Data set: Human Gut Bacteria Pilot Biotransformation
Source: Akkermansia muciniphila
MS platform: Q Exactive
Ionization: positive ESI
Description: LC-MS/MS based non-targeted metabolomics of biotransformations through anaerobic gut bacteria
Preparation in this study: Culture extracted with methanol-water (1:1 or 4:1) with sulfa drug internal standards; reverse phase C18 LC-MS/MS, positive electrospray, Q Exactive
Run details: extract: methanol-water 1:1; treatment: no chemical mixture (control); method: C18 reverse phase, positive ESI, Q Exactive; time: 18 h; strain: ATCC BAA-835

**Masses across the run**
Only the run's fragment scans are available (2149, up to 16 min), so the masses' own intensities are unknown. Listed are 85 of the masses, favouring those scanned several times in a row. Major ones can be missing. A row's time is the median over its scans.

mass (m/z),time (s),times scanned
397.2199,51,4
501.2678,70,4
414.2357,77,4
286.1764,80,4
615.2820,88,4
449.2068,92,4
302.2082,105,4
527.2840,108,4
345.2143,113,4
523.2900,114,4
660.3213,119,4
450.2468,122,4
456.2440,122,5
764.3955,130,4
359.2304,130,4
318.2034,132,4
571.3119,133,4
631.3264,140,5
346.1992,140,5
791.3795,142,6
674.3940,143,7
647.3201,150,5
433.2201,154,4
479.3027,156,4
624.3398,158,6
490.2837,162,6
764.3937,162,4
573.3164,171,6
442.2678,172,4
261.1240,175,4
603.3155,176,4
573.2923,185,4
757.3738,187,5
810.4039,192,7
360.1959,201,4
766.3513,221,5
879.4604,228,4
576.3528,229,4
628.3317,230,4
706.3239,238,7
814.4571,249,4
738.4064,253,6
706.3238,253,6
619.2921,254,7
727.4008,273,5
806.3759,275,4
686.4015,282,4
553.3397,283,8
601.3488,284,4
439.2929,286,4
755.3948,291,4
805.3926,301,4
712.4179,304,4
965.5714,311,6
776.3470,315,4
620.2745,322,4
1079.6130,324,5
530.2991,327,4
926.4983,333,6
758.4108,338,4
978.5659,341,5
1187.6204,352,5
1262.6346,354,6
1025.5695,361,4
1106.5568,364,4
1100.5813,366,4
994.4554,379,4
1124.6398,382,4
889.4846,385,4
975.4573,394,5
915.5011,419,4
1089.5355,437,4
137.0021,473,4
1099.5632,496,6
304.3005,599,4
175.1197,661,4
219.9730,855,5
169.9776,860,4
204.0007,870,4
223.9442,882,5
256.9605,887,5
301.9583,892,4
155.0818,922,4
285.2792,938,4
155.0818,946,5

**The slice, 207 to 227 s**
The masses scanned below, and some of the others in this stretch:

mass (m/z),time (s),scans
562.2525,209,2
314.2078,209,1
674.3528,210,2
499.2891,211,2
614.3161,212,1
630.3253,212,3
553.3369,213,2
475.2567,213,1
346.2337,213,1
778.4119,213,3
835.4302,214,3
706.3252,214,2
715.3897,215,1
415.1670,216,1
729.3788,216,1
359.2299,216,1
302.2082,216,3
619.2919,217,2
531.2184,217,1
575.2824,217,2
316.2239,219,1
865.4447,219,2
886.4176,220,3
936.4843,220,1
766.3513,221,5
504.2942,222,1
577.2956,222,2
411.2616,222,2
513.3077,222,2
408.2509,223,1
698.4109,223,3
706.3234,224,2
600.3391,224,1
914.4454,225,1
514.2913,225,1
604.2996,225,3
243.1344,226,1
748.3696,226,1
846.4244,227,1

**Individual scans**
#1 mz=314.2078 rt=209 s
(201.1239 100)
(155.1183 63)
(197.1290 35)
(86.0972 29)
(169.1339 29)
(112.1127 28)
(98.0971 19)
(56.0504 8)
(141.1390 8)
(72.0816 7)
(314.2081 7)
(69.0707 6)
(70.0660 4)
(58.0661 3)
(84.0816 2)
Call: Ion C15H28N3O4+, likely [M+H]+ of C15H27N3O4; structure open. Confidence 0.78.
Peak assignments: 56.0504: C3H6N+; 69.0707: C5H9+; 72.0816: C4H10N+; 86.0972: C5H12N+; 98.0971: C6H12N+; 112.1127: C7H14N+; 141.1390: C8H17N2+; 155.1183: C8H15N2O+; 169.1339: C9H17N2O+; 197.1290: C10H17N2O2+; 201.1239: C9H17N2O3+; 314.2081: precursor

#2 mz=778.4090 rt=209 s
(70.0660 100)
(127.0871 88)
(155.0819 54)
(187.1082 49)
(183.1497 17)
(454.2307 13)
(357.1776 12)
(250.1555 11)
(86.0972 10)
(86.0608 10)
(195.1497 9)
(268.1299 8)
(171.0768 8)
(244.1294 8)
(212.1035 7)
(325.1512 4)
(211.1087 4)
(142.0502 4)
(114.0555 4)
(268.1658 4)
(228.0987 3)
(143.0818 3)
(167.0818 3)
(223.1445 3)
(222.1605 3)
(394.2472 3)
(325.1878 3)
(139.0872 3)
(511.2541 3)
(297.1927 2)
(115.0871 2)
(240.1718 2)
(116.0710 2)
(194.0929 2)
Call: Ion C35H56N9O11+, likely [M+H]+ of C35H55N9O11; structure open. Confidence 0.89. Likely class: Polypeptides.
Structure candidates for C35H55N9O11 [M+H]+, most likely first: CC(C)CC(NC(=O)C1CCCN1C(=O)CN)C(=O)NCC(=O)N1CCCC1C(=O)N1CC(O)CC1C(=O)NCC(=O)N1CCCC1C(=O)NC(C)C(=O)O (in silico) 0.11; not listed 0.89
Peak assignments: 70.0660: C4H8N+; 86.0608: C4H8NO+; 86.0972: C5H12N+; 127.0871: C6H11N2O+; 155.0819: C7H11N2O2+; 171.0768: C7H11N2O3+; 183.1497: C10H19N2O+; 187.1082: C8H15N2O3+; 195.1497: C11H19N2O+; 211.1087: C10H15N2O3+; 212.1035: C9H14N3O3+; 244.1294: C10H18N3O4+; 250.1555: C13H20N3O2+; 268.1299: C12H18N3O4+

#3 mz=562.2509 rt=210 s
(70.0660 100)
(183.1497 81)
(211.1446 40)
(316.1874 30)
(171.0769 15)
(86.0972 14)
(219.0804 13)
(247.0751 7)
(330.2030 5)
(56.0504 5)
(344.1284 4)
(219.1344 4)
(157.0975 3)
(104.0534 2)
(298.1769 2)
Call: Small ions: 171.0769 C7H11N2O3+, 86.0972 C5H12N+.

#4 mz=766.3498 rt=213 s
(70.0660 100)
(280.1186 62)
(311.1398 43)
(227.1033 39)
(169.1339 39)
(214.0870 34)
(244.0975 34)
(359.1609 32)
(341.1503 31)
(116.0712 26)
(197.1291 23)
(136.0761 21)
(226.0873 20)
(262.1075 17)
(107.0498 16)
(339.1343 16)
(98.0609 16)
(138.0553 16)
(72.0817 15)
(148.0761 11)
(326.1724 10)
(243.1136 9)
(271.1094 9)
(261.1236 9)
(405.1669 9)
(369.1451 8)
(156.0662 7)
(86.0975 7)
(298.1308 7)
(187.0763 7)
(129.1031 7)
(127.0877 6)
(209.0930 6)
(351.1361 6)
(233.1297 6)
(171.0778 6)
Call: Best ion formula, uncertain: C35H52N5O14+. Confidence 0.81.
Peak assignments: 70.0660: C4H8N+; 72.0817: C4H10N+; 86.0975: C5H12N+; 98.0609: C5H8NO+; 107.0498: C7H7O+; 116.0712: C5H10NO2+; 127.0877: C6H11N2O+; 129.1031: C6H13N2O+; 136.0761: C8H10NO+; 138.0553: C7H8NO2+; 148.0761: C9H10NO+; 156.0662: C7H10NO3+; 169.1339: C9H17N2O+; 171.0778: C7H11N2O3+; 187.0763: C12H11O2+; 197.1291: C10H17N2O2+; 209.0930: C10H13N2O3+; 214.0870: C13H12NO2+; 226.0873: C14H12NO2+; 227.1033: C10H15N2O4+; 233.1297: C13H17N2O2+; 243.1136: C14H15N2O2+; 244.0975: C14H14NO3+; 261.1236: C14H17N2O3+; 262.1075: C14H16NO4+; 271.1094: C15H15N2O3+; 280.1186: C14H18NO5+; 298.1308: C15H16N5O2+; 311.1398: C18H19N2O3+; 326.1724: C15H24N3O5+; 339.1343: C19H19N2O4+; 341.1503: C19H21N2O4+; 359.1609: C19H23N2O5+; 369.1451: C20H21N2O5+; 405.1669: C20H25N2O7+

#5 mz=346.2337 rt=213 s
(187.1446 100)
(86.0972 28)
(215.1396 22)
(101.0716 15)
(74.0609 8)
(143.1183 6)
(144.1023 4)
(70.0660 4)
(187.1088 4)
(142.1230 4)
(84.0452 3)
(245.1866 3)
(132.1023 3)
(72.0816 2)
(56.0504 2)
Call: Ion C16H32N3O5+, likely [M+H]+ of C16H31N3O5; structure open. Confidence 0.99.
Structure candidates for C16H31N3O5 [M+H]+, most likely first: Thr-Ile-Ile, CCC(C)C(NC(=O)C(NC(=O)C(N)C(C)O)C(C)CC)C(=O)O 0.13; Thr-Ile-Leu, CCC(C)C(NC(=O)C(N)C(C)O)C(=O)NC(CC(C)C)C(=O)O 0.07; Thr-Leu-Ile, CCC(C)C(NC(=O)C(CC(C)C)NC(=O)C(N)C(C)O)C(=O)O 0.05; not listed 0.75
Peak assignments: 74.0609: C3H8NO+; 86.0972: C5H12N+; 101.0716: C4H9N2O+; 143.1183: C7H15N2O+; 187.1446: C9H19N2O2+; 215.1396: C10H19N2O3+

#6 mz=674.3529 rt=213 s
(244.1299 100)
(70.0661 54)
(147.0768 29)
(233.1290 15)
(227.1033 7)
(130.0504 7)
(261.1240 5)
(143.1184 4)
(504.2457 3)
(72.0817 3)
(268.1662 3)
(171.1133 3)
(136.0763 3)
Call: [M+H]+ of C32H47N7O9; a weak lead is CC(N)C(=O)NC(C(=O)N1CCCC1C(=O)NC(Cc1ccc(O)cc1)C(=O)N1CCCC1C(=O)NC(CCC(N)=O)C(=O)O)C(C)C or something close to it. Confidence 0.56.
Peak assignments: 70.0661: C4H8N+; 130.0504: C5H8NO3+; 143.1184: C7H15N2O+; 147.0768: C5H11N2O3+; 227.1033: C10H15N2O4+; 233.1290: C13H17N2O2+; 244.1299: C10H18N3O4+; 261.1240: C14H17N2O3+

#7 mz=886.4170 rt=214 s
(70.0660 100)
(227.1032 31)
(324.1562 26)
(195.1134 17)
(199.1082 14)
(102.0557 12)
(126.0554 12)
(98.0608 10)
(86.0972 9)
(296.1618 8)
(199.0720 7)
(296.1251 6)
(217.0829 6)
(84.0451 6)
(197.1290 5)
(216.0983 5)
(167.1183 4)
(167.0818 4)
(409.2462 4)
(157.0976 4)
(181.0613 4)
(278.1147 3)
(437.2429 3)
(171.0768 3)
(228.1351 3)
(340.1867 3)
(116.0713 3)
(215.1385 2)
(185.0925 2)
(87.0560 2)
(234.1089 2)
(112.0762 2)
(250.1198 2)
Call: Small ions: 126.0554 C6H8NO2+, 102.0557 C4H8NO2+, 98.0608 C5H8NO+, 86.0972 C5H12N+, 84.0451 C4H6NO+.

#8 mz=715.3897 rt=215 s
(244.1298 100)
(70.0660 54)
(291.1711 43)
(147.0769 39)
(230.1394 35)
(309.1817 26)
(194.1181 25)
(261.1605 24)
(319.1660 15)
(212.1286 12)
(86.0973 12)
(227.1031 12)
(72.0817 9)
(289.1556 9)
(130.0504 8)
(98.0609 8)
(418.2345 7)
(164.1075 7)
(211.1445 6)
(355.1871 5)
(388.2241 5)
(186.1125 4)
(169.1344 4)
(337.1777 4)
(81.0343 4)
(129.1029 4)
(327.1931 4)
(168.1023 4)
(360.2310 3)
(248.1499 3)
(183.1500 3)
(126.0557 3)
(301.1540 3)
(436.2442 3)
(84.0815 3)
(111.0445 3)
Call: Small ions: 164.1075 C10H14NO+, 147.0769 C5H11N2O3+, 130.0504 C5H8NO3+, 98.0609 C5H8NO+, 86.0973 C5H12N+.

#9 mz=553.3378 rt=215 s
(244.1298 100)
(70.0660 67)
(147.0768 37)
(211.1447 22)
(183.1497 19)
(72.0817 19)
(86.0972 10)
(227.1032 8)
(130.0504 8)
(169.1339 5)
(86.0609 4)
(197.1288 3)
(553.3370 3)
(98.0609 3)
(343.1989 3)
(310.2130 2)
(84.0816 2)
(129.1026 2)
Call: [M+H]+ of C26H44N6O7; a weak lead is CC(C)CC(N)C(=O)N1CCCC1C(=O)NC(C(=O)N1CCCC1C(=O)NC(CCC(N)=O)C(=O)O)C(C)C or something close to it. Confidence 0.55.
Peak assignments: 70.0660: C4H8N+; 72.0817: C4H10N+; 86.0972: C5H12N+; 130.0504: C5H8NO3+; 147.0768: C5H11N2O3+; 169.1339: C9H17N2O+; 183.1497: C10H19N2O+; 211.1447: C11H19N2O2+; 227.1032: C10H15N2O4+; 244.1298: C10H18N3O4+; 553.3370: precursor

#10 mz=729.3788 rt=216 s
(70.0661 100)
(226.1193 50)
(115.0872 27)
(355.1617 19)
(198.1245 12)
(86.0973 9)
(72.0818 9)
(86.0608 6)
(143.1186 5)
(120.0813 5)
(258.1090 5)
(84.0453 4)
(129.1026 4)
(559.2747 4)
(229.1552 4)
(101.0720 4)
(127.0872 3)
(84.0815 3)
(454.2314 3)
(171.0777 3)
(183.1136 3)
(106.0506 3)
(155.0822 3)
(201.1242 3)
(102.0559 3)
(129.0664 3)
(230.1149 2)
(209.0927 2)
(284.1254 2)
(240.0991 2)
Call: Small ions: 143.1186 C7H15N2O+, 115.0872 C5H11N2O+, 86.0973 C5H12N+, 86.0608 C4H8NO+.

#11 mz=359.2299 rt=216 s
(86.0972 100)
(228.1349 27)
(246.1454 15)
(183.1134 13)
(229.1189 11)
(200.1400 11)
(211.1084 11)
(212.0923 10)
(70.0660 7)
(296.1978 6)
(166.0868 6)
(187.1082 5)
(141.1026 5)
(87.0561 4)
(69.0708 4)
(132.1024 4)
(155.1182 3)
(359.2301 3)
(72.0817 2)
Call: [M+H]+ of C16H30N4O5; a weak lead is Leu-Asn-Ile, CCC(C)C(NC(=O)C(CC(N)=O)NC(=O)C(N)CC(C)C)C(=O)O or something close to it. Confidence 0.52.
Structure candidates for C16H30N4O5 [M+H]+, most likely first: Leu-Asn-Ile, CCC(C)C(NC(=O)C(CC(N)=O)NC(=O)C(N)CC(C)C)C(=O)O 0.17; Ile-Asn-Ile, CCC(C)C(N)C(=O)NC(CC(N)=O)C(=O)NC(C(=O)O)C(C)CC 0.12; Ile-Asn-Leu, CCC(C)C(N)C(=O)NC(CC(N)=O)C(=O)NC(CC(C)C)C(=O)O 0.07; Leu-Asn-Leu, CC(C)CC(N)C(=O)NC(CC(N)=O)C(=O)NC(CC(C)C)C(=O)O 0.06; not listed 0.58
Peak assignments: 70.0660: C4H8N+; 86.0972: C5H12N+; 141.1026: C7H13N2O+; 166.0868: C9H12NO2+; 183.1134: C9H15N2O2+; 187.1082: C8H15N2O3+; 200.1400: C9H18N3O2+; 211.1084: C10H15N2O3+; 212.0923: C10H14NO4+; 228.1349: C10H18N3O3+; 229.1189: C10H17N2O4+; 246.1454: C10H20N3O4+; 296.1978: C15H26N3O3+ (loss of CH5NO2); 359.2301: precursor

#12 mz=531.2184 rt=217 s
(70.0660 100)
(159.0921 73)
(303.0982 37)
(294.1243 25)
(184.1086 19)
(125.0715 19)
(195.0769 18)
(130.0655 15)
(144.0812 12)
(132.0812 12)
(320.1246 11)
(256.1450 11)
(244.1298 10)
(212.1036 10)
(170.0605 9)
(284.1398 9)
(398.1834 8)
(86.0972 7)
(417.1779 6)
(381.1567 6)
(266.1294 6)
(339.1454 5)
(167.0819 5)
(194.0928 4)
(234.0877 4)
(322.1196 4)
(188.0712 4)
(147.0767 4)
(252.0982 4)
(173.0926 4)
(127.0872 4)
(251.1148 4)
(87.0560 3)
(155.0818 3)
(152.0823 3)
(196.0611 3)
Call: Small ions: 159.0921 C10H11N2+, 144.0812 C10H10N+, 132.0812 C9H10N+, 130.0655 C9H8N+, 125.0715 C6H9N2O+, 86.0972 C5H12N+.

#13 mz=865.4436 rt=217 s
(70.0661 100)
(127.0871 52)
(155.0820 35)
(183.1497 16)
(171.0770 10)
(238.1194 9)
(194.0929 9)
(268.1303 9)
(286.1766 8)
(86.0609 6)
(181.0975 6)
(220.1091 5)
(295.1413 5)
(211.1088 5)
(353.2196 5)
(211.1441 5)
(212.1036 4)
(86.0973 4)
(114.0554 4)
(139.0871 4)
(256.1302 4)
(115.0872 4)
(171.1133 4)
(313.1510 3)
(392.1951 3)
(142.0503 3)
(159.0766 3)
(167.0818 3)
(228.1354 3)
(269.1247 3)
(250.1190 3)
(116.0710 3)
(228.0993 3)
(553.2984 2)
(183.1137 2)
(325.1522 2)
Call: Small ions: 171.0770 C7H11N2O3+, 155.0820 C7H11N2O2+, 127.0871 C6H11N2O+, 86.0609 C4H8NO+.

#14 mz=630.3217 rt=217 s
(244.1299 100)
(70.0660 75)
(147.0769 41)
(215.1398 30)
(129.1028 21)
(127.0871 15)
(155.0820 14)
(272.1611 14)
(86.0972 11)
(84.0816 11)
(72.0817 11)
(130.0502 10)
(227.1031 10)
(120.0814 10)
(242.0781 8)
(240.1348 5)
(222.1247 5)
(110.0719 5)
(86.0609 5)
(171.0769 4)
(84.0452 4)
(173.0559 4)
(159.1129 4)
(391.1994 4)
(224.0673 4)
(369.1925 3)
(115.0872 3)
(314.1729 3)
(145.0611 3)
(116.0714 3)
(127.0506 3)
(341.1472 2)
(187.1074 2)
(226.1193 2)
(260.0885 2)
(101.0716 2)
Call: Small ions: 155.0820 C7H11N2O2+, 147.0769 C5H11N2O3+, 130.0502 C5H8NO3+, 129.1028 C6H13N2O+, 127.0871 C6H11N2O+, 120.0814 C8H10N+, 86.0972 C5H12N+, 84.0816 C5H10N+.

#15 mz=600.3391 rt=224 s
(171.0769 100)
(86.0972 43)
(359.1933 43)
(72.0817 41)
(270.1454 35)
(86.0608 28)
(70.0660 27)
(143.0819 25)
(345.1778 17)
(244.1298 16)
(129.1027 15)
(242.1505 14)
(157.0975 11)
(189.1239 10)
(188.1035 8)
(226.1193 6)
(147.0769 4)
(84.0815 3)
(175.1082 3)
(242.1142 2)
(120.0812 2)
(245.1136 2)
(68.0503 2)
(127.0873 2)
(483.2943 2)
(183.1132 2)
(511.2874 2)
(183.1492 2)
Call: Best ion formula, uncertain: C26H46N7O9+. A better scan would help confirm this. Confidence 0.71.
Peak assignments: 70.0660: C4H8N+; 72.0817: C4H10N+; 86.0608: C4H8NO+; 86.0972: C5H12N+; 129.1027: C6H13N2O+; 143.0819: C6H11N2O2+; 147.0769: C5H11N2O3+; 157.0975: C7H13N2O2+; 171.0769: C7H11N2O3+; 188.1035: C7H14N3O3+; 189.1239: C8H17N2O3+; 226.1193: C10H16N3O3+; 242.1505: C11H20N3O3+; 244.1298: C10H18N3O4+; 270.1454: C12H20N3O4+; 345.1778: C14H25N4O6+; 359.1933: C15H27N4O6+

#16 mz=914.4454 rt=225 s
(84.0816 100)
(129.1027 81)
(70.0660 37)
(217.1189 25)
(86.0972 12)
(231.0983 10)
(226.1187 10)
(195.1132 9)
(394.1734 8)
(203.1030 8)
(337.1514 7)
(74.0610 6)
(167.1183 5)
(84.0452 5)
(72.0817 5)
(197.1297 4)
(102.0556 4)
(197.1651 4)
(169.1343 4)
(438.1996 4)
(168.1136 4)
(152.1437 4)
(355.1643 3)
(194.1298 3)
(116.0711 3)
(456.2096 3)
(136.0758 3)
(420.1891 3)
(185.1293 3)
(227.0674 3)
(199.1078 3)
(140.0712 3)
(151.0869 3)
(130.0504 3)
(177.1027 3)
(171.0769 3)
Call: Small ions: 167.1183 C9H15N2O+, 129.1027 C6H13N2O+, 86.0972 C5H12N+, 84.0816 C5H10N+, 84.0452 C4H6NO+.

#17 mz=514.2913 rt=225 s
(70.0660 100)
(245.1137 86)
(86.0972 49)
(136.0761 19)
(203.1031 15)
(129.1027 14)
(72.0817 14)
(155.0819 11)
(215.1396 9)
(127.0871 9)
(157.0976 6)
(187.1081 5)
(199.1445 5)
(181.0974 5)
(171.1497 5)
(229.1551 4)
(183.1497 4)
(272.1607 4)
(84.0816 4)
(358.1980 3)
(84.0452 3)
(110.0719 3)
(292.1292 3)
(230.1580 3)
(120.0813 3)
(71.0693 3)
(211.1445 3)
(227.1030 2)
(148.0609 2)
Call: Small ions: 157.0976 C7H13N2O2+, 155.0819 C7H11N2O2+, 136.0761 C8H10NO+, 129.1027 C6H13N2O+, 127.0871 C6H11N2O+, 86.0972 C5H12N+.

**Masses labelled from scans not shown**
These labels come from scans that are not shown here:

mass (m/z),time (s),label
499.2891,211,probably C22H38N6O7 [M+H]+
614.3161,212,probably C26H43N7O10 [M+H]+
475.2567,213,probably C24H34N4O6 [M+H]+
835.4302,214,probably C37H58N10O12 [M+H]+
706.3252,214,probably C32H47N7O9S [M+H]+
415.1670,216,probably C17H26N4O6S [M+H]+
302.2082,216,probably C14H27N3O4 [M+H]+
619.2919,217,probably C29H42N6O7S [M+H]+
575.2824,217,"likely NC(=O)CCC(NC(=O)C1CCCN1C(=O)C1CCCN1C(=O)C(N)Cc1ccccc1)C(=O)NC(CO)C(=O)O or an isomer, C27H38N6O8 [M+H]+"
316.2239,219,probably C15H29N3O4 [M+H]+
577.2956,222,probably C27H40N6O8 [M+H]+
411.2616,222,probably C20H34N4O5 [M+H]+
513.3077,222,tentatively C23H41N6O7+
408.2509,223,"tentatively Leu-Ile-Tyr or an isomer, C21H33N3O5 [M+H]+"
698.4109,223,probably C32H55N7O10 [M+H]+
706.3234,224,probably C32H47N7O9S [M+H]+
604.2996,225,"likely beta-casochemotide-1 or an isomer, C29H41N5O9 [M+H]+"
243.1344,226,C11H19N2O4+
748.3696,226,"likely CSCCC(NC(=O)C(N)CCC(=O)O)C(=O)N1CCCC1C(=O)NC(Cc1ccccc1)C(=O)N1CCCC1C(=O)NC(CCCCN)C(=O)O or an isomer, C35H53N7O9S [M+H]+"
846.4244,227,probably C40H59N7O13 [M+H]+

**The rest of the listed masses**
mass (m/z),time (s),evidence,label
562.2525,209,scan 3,not assigned
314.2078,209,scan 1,probably C15H27N3O4 [M+H]+
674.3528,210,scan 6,"tentatively CC(N)C(=O)NC(C(=O)N1CCCC1C(=O)NC(Cc1ccc(O)cc1)C(=O)N1CCCC1C(=O)NC(CCC(N)=O)C(=O)O)C(C)C or an isomer, C32H47N7O9 [M+H]+"
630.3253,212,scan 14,not assigned
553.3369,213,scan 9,"tentatively CC(C)CC(N)C(=O)N1CCCC1C(=O)NC(C(=O)N1CCCC1C(=O)NC(CCC(N)=O)C(=O)O)C(C)C or an isomer, C26H44N6O7 [M+H]+"
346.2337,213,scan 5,probably C16H31N3O5 [M+H]+
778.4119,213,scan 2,probably C35H55N9O11 [M+H]+
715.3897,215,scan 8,not assigned
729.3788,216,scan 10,not assigned
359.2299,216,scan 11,"tentatively Leu-Asn-Ile or an isomer, C16H30N4O5 [M+H]+"
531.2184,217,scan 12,not assigned
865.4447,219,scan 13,not assigned
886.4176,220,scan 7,not assigned
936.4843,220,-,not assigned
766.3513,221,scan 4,tentatively C35H52N5O14+
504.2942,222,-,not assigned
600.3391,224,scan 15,tentatively C26H46N7O9+
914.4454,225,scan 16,not assigned
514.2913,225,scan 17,not assigned